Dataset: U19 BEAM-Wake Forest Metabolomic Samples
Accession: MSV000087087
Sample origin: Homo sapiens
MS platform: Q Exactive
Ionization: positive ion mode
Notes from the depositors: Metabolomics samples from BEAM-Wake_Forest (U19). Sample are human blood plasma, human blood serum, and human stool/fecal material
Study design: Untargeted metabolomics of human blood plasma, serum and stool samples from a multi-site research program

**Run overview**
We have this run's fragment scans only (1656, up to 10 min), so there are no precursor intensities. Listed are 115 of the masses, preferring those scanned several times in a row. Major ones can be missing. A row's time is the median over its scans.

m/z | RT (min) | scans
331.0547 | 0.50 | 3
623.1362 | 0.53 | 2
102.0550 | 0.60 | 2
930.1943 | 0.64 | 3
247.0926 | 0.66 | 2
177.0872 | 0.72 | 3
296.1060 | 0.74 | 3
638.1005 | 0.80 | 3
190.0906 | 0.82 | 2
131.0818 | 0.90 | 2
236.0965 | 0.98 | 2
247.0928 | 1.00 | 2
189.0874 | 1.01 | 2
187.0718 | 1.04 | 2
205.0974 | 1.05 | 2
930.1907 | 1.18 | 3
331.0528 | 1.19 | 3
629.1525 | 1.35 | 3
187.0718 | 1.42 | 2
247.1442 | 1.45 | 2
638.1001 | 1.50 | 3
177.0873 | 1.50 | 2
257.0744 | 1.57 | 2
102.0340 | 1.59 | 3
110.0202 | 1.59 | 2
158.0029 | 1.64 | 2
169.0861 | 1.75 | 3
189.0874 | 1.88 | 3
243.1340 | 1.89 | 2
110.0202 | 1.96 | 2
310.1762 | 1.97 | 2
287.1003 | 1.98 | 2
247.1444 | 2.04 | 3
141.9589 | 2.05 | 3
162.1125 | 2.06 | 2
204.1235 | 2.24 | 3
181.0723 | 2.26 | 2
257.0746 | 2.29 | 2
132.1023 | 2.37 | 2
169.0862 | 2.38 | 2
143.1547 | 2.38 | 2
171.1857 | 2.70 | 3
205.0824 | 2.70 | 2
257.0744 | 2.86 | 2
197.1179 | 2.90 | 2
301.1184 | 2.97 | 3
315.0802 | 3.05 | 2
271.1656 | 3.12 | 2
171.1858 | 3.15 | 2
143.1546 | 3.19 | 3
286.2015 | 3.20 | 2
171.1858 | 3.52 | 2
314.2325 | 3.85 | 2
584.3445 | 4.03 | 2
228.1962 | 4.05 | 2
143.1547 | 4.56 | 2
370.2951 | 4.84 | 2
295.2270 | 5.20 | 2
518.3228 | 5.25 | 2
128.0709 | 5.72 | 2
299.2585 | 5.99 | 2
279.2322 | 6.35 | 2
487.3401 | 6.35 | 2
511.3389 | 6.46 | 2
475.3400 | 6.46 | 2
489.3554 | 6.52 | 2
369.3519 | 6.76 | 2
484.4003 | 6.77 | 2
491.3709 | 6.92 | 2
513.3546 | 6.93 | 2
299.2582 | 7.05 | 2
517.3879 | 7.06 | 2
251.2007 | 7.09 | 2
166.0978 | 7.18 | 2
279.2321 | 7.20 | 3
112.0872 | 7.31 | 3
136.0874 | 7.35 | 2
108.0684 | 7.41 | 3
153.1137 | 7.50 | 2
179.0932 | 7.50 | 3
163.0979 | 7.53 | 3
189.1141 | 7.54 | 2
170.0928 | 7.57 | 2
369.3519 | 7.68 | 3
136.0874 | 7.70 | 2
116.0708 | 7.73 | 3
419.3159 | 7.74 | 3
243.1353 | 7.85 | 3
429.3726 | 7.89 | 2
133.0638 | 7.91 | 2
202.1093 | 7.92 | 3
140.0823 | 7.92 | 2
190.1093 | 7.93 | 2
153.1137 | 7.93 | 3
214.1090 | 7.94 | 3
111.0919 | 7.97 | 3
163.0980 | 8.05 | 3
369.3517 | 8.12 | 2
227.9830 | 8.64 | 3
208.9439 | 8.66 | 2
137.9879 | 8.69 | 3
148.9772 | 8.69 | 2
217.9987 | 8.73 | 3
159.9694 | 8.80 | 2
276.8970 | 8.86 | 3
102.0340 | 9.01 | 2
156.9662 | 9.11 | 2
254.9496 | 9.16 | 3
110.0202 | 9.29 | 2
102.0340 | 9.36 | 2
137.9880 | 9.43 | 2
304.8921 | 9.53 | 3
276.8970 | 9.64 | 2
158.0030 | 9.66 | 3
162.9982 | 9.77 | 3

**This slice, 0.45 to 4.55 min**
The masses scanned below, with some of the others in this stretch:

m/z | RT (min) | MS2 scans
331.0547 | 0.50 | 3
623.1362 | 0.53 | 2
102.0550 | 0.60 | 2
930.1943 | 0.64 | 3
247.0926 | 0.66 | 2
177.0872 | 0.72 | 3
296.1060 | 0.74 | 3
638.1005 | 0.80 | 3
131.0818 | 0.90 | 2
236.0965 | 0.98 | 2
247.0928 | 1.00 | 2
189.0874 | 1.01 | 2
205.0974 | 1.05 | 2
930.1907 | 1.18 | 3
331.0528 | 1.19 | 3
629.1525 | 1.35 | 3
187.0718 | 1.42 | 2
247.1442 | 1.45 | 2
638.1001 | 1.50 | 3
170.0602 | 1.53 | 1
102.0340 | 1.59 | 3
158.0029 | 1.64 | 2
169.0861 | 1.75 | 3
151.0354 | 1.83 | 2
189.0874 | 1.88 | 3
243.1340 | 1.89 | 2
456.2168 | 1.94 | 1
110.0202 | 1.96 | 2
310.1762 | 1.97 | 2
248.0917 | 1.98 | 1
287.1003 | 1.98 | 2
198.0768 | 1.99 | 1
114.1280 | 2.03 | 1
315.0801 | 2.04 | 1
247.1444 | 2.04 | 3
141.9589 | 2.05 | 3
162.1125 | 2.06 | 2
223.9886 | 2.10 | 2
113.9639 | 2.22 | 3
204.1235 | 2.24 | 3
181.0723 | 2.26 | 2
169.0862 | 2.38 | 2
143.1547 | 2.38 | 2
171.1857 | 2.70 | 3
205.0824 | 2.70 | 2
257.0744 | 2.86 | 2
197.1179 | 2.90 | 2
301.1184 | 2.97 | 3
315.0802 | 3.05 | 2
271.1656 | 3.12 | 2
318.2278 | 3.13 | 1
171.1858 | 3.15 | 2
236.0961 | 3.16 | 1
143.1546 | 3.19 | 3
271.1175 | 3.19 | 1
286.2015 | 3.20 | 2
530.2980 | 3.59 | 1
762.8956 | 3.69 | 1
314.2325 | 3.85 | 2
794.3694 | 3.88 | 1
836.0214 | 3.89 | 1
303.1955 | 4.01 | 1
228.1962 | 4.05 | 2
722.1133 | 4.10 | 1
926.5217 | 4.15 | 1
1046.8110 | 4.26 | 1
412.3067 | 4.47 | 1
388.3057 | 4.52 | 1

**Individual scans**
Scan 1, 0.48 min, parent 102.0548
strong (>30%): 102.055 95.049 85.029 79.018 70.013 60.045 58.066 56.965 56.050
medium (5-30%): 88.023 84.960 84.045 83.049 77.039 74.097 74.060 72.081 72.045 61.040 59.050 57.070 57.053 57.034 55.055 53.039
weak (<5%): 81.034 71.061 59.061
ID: Likely formula C4H7NO2 ([M+H]+, ion C4H8NO2+).

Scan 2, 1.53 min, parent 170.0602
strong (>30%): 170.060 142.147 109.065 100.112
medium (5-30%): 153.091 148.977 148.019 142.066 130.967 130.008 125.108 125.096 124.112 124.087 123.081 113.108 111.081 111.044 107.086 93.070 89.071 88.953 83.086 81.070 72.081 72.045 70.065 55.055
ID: Tentative composition C11H8NO+. This ion alone may not settle the call. Much of the strong signal is not assigned to this ion.

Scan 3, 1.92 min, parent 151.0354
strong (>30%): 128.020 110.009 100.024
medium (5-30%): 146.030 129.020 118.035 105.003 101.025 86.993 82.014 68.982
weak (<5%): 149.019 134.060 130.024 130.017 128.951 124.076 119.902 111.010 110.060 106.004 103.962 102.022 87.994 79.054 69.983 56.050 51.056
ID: Likely magnesium adduct ion: MgC5H7N2O2+. Confidence 0.79.

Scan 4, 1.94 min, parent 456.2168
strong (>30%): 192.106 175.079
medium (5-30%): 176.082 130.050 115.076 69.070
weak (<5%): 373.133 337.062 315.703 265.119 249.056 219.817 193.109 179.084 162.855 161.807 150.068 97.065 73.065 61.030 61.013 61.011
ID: Low-mass fragments fit 130.050 C5H8NO3+, 115.076 C6H11O2+, 69.070 C5H9+. Candidate ion formulas, none certain: C21H34N3O6S+ 0.29.

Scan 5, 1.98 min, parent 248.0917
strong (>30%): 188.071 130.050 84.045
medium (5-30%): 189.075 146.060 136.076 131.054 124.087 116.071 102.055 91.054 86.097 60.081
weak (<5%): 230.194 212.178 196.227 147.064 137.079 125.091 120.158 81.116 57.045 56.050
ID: [M+H-H2O]+ of C13H15NO5; best candidate, uncertain: N-Phenylacetylglutamic acid, O=C(O)CCC(NC(=O)Cc1ccccc1)C(=O)O. Confidence 0.60. Likely class: Carboxylic acids and derivatives.
Peaks:
- 84.045 C4H6NO+
- 91.054 C7H7+
- 102.055 C4H8NO2+
- 116.071 C5H10NO2+
- 130.050 C5H8NO3+
- 136.076 C8H10NO+
- 146.060 C9H8NO+
- 188.071 C11H10NO2+ (C2H4O2 lost)
Ranked candidates:
- N-Phenylacetylglutamic acid, O=C(O)CCC(NC(=O)Cc1ccccc1)C(=O)O as [M+H-H2O]+ (0.60)
- N-(2,6-dioxooxan-3-yl)-2-phenylacetamide, O=C(Cc1ccccc1)NC1CCC(=O)OC1=O as [M+H]+ (0.08)
- 5-oxo-1-(2-phenylacetyl)pyrrolidine-2-carboxylic acid, O=C(O)C1CCC(=O)N1C(=O)Cc1ccccc1 as [M+H]+ (0.03)
- none of these (0.29)

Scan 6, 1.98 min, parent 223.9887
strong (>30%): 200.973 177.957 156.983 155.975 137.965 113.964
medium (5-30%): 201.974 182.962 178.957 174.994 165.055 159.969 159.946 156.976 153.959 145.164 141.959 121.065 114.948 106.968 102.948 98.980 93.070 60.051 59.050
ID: Likely inorganic or metal-containing ion. Confidence 0.80.

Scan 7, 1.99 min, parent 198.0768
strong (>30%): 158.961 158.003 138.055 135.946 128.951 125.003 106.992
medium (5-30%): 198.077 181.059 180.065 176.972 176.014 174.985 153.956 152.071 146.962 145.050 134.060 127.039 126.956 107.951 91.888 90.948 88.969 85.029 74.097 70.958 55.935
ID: The ion is C9H12NO4+. This scan alone may not settle the call. Much of the strong signal is not assigned to this ion.

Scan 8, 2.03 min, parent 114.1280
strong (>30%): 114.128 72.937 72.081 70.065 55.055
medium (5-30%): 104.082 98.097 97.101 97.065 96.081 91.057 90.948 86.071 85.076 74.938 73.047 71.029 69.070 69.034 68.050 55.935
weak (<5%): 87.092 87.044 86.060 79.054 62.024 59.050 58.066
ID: Likely formula C7H15N ([M+H]+, ion C7H16N+). Confidence 0.78.
Peaks:
- 55.055 C4H7+ (C3H9N lost)
- 69.070 C5H9+ (C2H7N lost)
- 70.065 C4H8N+ (C3H8 lost)
- 72.081 C4H10N+ (C3H6 lost)
- 97.101 C7H13+ (NH3 lost)
- 98.097 C6H12N+ (CH4 lost)
- 114.128 precursor

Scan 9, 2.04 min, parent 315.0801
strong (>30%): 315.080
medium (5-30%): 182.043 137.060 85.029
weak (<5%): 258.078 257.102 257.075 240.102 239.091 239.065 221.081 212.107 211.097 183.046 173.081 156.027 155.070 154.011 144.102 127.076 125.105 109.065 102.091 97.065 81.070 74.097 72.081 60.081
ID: [M+Na]+ of C10H16N2O8, probably EDTA, O=C(O)CN(CCN(CC(=O)O)CC(=O)O)CC(=O)O. Confidence 0.74. Likely class: Carboxylic acids and derivatives.
Peaks:
- 60.081 C3H10N+
- 72.081 C4H10N+
- 74.097 C4H12N+
- 81.070 C6H9+
- 85.029 C4H5O2+
- 102.091 C5H12NO+
- 109.065 C7H9O+
- 127.076 C7H11O2+
- 137.060 C8H9O2+
- 144.102 C7H14NO2+
- 154.011 C4H5NNaO4+
- 155.070 C8H11O3+
- 173.081 C8H13O4+
- 182.043 C6H9NNaO4+
- 239.065 C8H12N2NaO5+ (C2H4O3 lost)
- 257.075 C8H14N2NaO6+ (C2H2O2 lost)
- 315.080 precursor
Ranked candidates for C10H16N2O8 [M+Na]+:
- EDTA, O=C(O)CN(CCN(CC(=O)O)CC(=O)O)CC(=O)O (0.74)
- C=C(OO)N(CCN(CC(=O)O)CC(=O)O)C(=C)OO (0.07)
- O=CC(O)N(CCN(CC(=O)O)CC(=O)O)CC(=O)O (0.06)
- O=COCN(CCN(CC(=O)O)CC(=O)O)CC(=O)O (0.04)
- none of these (0.09)

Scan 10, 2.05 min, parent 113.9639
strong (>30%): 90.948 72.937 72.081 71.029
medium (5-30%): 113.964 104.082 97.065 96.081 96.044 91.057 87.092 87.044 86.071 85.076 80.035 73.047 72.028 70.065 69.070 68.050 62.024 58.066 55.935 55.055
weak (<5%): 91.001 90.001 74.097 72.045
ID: Likely iron adduct ion: FeC2H4NO+. This scan alone may not settle the call. Confidence 0.95.

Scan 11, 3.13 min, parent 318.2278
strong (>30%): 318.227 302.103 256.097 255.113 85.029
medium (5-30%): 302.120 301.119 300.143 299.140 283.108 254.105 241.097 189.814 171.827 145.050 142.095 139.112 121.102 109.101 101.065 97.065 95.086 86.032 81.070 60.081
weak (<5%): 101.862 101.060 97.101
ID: CAR 9:0;O, C16H31NO5, [M+H]+; acylcarnitine by its class-specific fragments.
Peaks:
- 60.081 C3H10N+
- 81.070 C6H9+
- 85.029 C4H5O2+
- 95.086 C7H11+
- 97.065 C6H9O+
- 97.101 C7H13+
- 101.060 C5H9O2+
- 109.101 C8H13+
- 121.102 C9H13+
- 139.112 C9H15O+
- 145.050 C6H9O4+
- 318.227 precursor

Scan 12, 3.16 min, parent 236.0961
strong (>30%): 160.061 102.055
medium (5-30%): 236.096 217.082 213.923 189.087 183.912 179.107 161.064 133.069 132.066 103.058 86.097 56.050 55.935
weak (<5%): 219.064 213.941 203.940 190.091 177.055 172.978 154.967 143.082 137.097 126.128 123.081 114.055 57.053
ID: [M+H]+ of C8H14N2O6; best candidate, uncertain: Ethylenediaminetriacetic acid, O=C(O)CNCCN(CC(=O)O)CC(=O)O. Confidence 0.66. Likely class: Carboxylic acids and derivatives. What was isolated is the M+1 isotope of that ion.

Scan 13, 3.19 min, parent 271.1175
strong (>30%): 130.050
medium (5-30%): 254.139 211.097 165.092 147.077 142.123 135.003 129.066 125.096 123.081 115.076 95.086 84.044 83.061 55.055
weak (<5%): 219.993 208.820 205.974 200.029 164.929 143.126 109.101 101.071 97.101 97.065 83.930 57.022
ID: Low-mass fragments fit 165.092 C10H13O2+, 147.077 C5H11N2O3+, 129.066 C5H9N2O2+, 125.096 C8H13O+, 123.081 C8H11O+, 115.076 C6H11O2+, 95.086 C7H11+, 84.044 C4H6NO+, 83.061 C4H7N2+, 55.055 C4H7+.

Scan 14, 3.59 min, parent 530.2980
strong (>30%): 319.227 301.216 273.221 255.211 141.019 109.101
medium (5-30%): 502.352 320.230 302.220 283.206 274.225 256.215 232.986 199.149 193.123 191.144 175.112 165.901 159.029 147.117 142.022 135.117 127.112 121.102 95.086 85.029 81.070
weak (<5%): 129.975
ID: Low-mass fragments fit 147.117 C11H15+, 141.019 C6H5O4+, 135.117 C10H15+, 127.112 C8H15O+, 121.102 C9H13+, 109.101 C8H13+, 95.086 C7H11+, 85.029 C4H5O2+, 81.070 C6H9+.

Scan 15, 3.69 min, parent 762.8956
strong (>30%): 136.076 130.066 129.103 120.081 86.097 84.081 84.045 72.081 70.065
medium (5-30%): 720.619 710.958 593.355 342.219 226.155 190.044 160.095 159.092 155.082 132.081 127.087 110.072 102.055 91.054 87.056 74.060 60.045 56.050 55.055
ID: Low-mass fragments fit 159.092 C10H11N2+, 155.082 C7H11N2O2+, 136.076 C8H10NO+, 132.081 C9H10N+, 130.066 C9H8N+, 129.103 C6H13N2O+, 127.087 C6H11N2O+, 120.081 C8H10N+, 110.072 C5H8N3+, 102.055 C4H8NO2+, 91.054 C7H7+, 87.056 C3H7N2O+, 86.097 C5H12N+, 84.081 C5H10N+, 84.045 C4H6NO+, 74.060 C3H8NO+, 72.081 C4H10N+, 70.065 C4H8N+, 60.045 C2H6NO+, 56.050 C3H6N+, 55.055 C4H7+.

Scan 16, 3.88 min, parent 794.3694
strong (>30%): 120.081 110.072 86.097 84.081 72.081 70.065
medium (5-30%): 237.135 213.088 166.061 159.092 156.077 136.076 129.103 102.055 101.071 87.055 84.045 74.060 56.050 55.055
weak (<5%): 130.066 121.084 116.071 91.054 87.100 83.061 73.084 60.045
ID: Low-mass fragments fit 159.092 C10H11N2+, 156.077 C6H10N3O2+, 136.076 C8H10NO+, 129.103 C6H13N2O+, 120.081 C8H10N+, 110.072 C5H8N3+, 102.055 C4H8NO2+, 101.071 C4H9N2O+, 87.055 C3H7N2O+, 86.097 C5H12N+, 84.081 C5H10N+, 84.045 C4H6NO+, 74.060 C3H8NO+, 72.081 C4H10N+, 70.065 C4H8N+, 56.050 C3H6N+, 55.055 C4H7+.

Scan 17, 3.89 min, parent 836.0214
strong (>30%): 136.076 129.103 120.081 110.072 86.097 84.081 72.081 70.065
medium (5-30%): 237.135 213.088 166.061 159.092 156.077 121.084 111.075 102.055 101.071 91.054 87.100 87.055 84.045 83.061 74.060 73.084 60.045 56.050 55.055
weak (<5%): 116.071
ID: Low-mass fragments fit 159.092 C10H11N2+, 156.077 C6H10N3O2+, 136.076 C8H10NO+, 129.103 C6H13N2O+, 120.081 C8H10N+, 110.072 C5H8N3+, 102.055 C4H8NO2+, 101.071 C4H9N2O+, 91.054 C7H7+, 87.055 C3H7N2O+, 86.097 C5H12N+, 84.081 C5H10N+, 84.045 C4H6NO+, 83.061 C4H7N2+, 74.060 C3H8NO+, 72.081 C4H10N+, 70.065 C4H8N+, 60.045 C2H6NO+, 56.050 C3H6N+, 55.055 C4H7+.

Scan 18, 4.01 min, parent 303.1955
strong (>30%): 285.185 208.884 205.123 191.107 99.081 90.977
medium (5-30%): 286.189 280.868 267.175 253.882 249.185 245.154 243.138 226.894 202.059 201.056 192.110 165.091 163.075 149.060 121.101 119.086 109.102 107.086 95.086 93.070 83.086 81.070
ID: The ion is C19H27O3+. Confidence 0.96.
Peaks:
- 81.070 C6H9+
- 83.086 C6H11+
- 93.070 C7H9+
- 95.086 C7H11+
- 99.081 C6H11O+
- 107.086 C8H11+
- 109.102 C8H13+
- 119.086 C9H11+
- 121.101 C9H13+
- 149.060 C9H9O2+
- 163.075 C10H11O2+
- 165.091 C10H13O2+
- 191.107 C12H15O2+
- 205.123 C13H17O2+ (C6H10O lost)
- 243.138 C16H19O2+ (C3H8O lost)
- 245.154 C16H21O2+ (C3H6O lost)
- 249.185 C16H25O2+ (C3H2O lost)
- 267.175 C19H23O+ (2 H2O lost)
- 285.185 C19H25O2+ (H2O lost)

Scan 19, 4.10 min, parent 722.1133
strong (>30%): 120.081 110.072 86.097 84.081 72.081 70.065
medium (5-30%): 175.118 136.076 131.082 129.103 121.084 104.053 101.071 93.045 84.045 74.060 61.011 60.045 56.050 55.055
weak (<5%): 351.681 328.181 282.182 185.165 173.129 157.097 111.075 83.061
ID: Low-mass fragments fit 136.076 C8H10NO+, 131.082 C5H11N2O2+, 129.103 C6H13N2O+, 120.081 C8H10N+, 110.072 C5H8N3+, 101.071 C4H9N2O+, 93.045 C5H5N2+, 86.097 C5H12N+, 84.081 C5H10N+, 84.045 C4H6NO+, 74.060 C3H8NO+, 72.081 C4H10N+, 70.065 C4H8N+, 60.045 C2H6NO+, 56.050 C3H6N+, 55.055 C4H7+.

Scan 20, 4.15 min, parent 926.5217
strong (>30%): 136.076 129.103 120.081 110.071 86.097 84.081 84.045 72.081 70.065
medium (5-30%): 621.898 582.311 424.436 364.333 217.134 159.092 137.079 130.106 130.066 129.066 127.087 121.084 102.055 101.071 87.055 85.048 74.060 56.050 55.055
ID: Low-mass fragments fit 159.092 C10H11N2+, 136.076 C8H10NO+, 130.066 C9H8N+, 129.103 C6H13N2O+, 129.066 C5H9N2O2+, 127.087 C6H11N2O+, 120.081 C8H10N+, 110.071 C5H8N3+, 102.055 C4H8NO2+, 101.071 C4H9N2O+, 87.055 C3H7N2O+, 86.097 C5H12N+, 84.081 C5H10N+, 84.045 C4H6NO+, 74.060 C3H8NO+, 72.081 C4H10N+, 70.065 C4H8N+, 56.050 C3H6N+, 55.055 C4H7+.

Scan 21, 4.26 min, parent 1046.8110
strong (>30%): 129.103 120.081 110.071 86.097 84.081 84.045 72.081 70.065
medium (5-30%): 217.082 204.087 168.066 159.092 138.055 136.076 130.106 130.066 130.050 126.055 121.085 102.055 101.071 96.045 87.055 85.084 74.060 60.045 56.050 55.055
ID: Low-mass fragments fit 168.066 C8H10NO3+, 159.092 C10H11N2+, 138.055 C7H8NO2+, 136.076 C8H10NO+, 130.066 C9H8N+, 130.050 C5H8NO3+, 129.103 C6H13N2O+, 126.055 C6H8NO2+, 120.081 C8H10N+, 110.071 C5H8N3+, 102.055 C4H8NO2+, 101.071 C4H9N2O+, 96.045 C5H6NO+, 87.055 C3H7N2O+, 86.097 C5H12N+, 84.081 C5H10N+, 84.045 C4H6NO+, 74.060 C3H8NO+, 72.081 C4H10N+, 70.065 C4H8N+, 60.045 C2H6NO+, 56.050 C3H6N+, 55.055 C4H7+.

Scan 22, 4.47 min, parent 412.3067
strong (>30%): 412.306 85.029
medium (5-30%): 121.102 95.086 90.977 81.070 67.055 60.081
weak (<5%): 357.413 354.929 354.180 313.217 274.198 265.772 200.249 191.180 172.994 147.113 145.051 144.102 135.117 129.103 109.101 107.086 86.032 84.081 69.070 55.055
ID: Fragments are those of a acylcarnitine. Mass fits CAR 16:2;O, C23H41NO5, as [M+H]+.
Peaks:
- 60.081 C3H10N+
- 67.055 C5H7+
- 81.070 C6H9+
- 85.029 C4H5O2+
- 95.086 C7H11+
- 107.086 C8H11+
- 109.101 C8H13+
- 121.102 C9H13+
- 412.306 precursor

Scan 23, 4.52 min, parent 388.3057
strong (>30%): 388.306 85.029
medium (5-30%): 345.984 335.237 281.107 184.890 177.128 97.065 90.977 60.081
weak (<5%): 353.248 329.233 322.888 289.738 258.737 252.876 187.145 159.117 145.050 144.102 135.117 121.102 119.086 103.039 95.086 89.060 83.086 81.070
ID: CAR 14:0;O, C21H41NO5, [M+H]+; acylcarnitine by its class-specific fragments.
Peaks:
- 60.081 C3H10N+
- 85.029 C4H5O2+
- 95.086 C7H11+
- 97.065 C6H9O+
- 103.039 C4H7O3+
- 121.102 C9H13+
- 135.117 C10H15+
- 145.050 C6H9O4+
- 177.128 C12H17O+
- 388.306 precursor

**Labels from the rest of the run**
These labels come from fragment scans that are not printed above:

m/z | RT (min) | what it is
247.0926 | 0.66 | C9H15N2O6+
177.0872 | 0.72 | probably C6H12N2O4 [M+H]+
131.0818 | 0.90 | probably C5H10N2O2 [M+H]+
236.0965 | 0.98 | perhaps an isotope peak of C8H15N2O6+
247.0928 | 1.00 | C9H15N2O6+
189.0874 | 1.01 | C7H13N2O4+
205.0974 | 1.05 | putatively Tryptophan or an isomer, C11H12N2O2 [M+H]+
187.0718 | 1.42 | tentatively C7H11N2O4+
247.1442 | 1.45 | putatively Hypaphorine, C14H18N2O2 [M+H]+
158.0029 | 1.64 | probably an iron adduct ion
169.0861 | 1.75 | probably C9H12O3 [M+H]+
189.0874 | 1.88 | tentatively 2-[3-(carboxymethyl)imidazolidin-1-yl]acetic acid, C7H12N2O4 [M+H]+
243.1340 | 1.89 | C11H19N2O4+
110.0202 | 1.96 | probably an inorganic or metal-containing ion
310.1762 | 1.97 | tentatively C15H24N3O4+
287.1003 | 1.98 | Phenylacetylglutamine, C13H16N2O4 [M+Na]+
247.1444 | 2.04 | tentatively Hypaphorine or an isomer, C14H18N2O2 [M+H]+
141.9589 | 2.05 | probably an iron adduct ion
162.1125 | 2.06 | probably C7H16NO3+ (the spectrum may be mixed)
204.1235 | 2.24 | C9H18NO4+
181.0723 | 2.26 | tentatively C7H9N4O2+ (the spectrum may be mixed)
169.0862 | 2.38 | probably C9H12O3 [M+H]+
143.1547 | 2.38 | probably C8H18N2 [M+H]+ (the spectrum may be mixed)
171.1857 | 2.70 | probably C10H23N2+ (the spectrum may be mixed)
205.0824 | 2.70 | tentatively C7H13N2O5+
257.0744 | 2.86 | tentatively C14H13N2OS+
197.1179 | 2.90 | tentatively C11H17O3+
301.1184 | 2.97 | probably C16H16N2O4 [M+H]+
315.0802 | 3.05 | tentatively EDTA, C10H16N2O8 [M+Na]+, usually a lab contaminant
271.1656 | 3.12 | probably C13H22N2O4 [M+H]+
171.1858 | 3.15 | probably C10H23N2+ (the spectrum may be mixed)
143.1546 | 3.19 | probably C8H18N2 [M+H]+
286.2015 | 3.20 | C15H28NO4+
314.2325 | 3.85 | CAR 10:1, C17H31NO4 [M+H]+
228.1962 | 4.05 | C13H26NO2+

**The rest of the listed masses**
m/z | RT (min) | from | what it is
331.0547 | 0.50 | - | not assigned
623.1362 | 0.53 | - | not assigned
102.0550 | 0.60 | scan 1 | probably C4H7NO2 [M+H]+
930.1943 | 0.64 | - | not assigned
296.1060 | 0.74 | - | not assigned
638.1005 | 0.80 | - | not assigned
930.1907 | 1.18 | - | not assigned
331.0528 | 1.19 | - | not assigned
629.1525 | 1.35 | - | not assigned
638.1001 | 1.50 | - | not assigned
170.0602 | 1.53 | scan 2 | tentatively C11H8NO+ (the spectrum may be mixed)
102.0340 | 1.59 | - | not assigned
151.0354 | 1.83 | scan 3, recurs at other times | probably a magnesium adduct ion (perhaps background, or a peak's tail)
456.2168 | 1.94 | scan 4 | not assigned
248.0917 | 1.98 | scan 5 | tentatively N-Phenylacetylglutamic acid, C13H15NO5 [M+H-H2O]+
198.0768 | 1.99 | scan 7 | probably C9H12NO4+ (the spectrum may be mixed)
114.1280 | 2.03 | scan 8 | probably C7H15N [M+H]+
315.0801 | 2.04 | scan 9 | likely EDTA, C10H16N2O8 [M+Na]+, usually a lab contaminant
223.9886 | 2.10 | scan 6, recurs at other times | probably an inorganic or metal-containing ion (perhaps background, or a peak's tail)
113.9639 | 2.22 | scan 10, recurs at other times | probably an iron adduct ion (perhaps background, or a peak's tail)
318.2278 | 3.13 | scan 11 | CAR 9:0;O, C16H31NO5 [M+H]+
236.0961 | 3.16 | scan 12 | perhaps an isotope peak of C8H15N2O6+
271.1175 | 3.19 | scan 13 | not assigned
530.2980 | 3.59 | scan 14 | not assigned
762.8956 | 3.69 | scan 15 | not assigned
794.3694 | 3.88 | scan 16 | not assigned
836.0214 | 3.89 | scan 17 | not assigned
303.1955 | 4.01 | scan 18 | C19H27O3+
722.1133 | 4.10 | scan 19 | not assigned
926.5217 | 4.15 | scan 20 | not assigned
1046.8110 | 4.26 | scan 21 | not assigned
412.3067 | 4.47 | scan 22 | CAR 16:2;O, C23H41NO5 [M+H]+
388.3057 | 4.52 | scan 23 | CAR 14:0;O, C21H41NO5 [M+H]+